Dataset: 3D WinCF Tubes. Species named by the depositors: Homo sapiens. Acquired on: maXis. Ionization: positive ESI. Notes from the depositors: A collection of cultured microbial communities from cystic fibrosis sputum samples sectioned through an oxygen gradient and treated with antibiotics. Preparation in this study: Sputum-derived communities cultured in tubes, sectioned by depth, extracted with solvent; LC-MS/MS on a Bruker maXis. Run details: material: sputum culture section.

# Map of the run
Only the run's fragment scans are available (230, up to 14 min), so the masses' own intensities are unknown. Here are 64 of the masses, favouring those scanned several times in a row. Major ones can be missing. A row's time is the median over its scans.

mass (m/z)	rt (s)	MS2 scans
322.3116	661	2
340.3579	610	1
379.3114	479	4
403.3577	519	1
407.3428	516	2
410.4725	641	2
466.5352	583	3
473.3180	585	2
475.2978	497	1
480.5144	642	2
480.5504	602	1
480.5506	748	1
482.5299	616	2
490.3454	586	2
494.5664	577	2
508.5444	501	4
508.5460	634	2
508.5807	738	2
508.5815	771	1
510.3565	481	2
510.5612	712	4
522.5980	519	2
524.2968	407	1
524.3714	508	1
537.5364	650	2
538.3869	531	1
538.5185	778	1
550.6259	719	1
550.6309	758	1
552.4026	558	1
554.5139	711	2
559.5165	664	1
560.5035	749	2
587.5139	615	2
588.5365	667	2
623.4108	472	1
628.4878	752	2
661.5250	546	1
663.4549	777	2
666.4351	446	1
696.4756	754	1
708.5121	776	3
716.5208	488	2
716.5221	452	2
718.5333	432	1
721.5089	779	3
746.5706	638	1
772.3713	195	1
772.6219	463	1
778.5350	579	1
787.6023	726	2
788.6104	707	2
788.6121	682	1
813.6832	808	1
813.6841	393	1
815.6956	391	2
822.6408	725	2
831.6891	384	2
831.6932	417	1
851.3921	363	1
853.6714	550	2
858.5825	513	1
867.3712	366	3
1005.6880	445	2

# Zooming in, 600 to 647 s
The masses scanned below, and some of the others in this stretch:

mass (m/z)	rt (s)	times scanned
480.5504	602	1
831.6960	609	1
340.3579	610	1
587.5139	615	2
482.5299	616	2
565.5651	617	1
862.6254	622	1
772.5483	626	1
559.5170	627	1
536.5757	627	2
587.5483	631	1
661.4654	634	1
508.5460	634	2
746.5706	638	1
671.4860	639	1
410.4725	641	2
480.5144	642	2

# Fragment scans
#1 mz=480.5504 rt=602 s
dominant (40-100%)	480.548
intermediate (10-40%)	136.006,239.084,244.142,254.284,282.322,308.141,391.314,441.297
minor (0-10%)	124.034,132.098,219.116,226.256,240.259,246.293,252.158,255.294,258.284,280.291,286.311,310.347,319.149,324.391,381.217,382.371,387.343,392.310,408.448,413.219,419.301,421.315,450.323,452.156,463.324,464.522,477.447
Tentative composition C33H70N+. A better scan would help confirm this.

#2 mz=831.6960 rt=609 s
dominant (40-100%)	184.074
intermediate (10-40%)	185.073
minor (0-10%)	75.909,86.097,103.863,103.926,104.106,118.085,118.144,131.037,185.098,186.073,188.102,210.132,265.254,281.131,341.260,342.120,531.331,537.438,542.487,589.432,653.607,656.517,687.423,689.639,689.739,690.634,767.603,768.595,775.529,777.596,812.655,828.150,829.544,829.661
Tentatively the lipid SM 42:1;O3 (C47H95N2O7P, [M+H]+). Estimated probability 0.65.
Peak assignments: 86.097 C5H12N+ | 104.106 C5H14NO+

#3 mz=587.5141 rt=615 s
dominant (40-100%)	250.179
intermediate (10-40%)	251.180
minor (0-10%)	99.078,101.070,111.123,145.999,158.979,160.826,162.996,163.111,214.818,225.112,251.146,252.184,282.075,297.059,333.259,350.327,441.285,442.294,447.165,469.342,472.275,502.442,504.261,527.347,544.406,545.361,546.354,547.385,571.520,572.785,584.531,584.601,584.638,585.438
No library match. Formula candidates: C37H67N2O3+, score 0.48.

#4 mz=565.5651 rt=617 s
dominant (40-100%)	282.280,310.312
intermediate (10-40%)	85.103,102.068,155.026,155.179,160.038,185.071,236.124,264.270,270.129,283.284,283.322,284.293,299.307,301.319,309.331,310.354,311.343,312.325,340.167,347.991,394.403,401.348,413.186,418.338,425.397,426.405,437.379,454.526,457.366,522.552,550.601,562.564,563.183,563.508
Ion formula C36H73N2O2+; adduct and structure open. A better scan would help confirm this.

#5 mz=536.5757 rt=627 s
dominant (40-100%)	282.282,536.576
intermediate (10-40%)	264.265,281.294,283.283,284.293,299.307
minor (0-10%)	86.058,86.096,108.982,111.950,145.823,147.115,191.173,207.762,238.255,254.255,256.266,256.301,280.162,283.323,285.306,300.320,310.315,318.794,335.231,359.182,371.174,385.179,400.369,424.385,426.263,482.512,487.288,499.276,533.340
Tentative composition C36H74NO+. A better scan would help confirm this.

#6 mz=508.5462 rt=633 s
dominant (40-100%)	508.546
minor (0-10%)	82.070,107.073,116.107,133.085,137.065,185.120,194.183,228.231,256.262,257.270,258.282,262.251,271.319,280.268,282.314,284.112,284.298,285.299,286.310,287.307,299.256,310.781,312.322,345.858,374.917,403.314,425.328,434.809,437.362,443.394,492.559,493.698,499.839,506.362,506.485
Tentative composition C34H70NO+. A better scan would help confirm this.

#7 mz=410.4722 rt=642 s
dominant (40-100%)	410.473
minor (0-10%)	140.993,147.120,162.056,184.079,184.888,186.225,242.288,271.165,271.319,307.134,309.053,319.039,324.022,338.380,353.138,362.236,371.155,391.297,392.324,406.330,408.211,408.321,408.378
Tentative composition C28H60N+. A better scan would help confirm this.

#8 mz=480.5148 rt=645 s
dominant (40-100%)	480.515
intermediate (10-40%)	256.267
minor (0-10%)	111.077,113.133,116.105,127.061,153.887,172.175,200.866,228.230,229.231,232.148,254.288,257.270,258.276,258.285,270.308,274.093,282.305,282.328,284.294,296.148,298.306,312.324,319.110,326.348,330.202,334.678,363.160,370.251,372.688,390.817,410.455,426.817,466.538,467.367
Tentative composition C32H66NO+. A better scan would help confirm this.

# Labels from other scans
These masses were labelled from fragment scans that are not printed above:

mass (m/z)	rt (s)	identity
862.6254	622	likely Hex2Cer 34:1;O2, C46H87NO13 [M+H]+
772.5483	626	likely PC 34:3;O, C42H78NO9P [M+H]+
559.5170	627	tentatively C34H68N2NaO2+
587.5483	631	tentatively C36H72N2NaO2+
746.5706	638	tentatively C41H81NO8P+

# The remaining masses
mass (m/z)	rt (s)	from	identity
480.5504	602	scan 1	tentatively C33H70N+
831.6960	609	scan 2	tentatively SM 42:1;O3, C47H95N2O7P [M+H]+
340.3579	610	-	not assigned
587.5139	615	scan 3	not assigned
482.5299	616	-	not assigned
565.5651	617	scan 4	probably C36H73N2O2+
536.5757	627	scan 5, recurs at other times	tentatively C36H74NO+ (perhaps background, or a peak's tail)
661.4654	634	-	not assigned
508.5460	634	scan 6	tentatively C34H70NO+
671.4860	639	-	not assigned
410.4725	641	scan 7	tentatively C28H60N+
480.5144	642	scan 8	tentatively C32H66NO+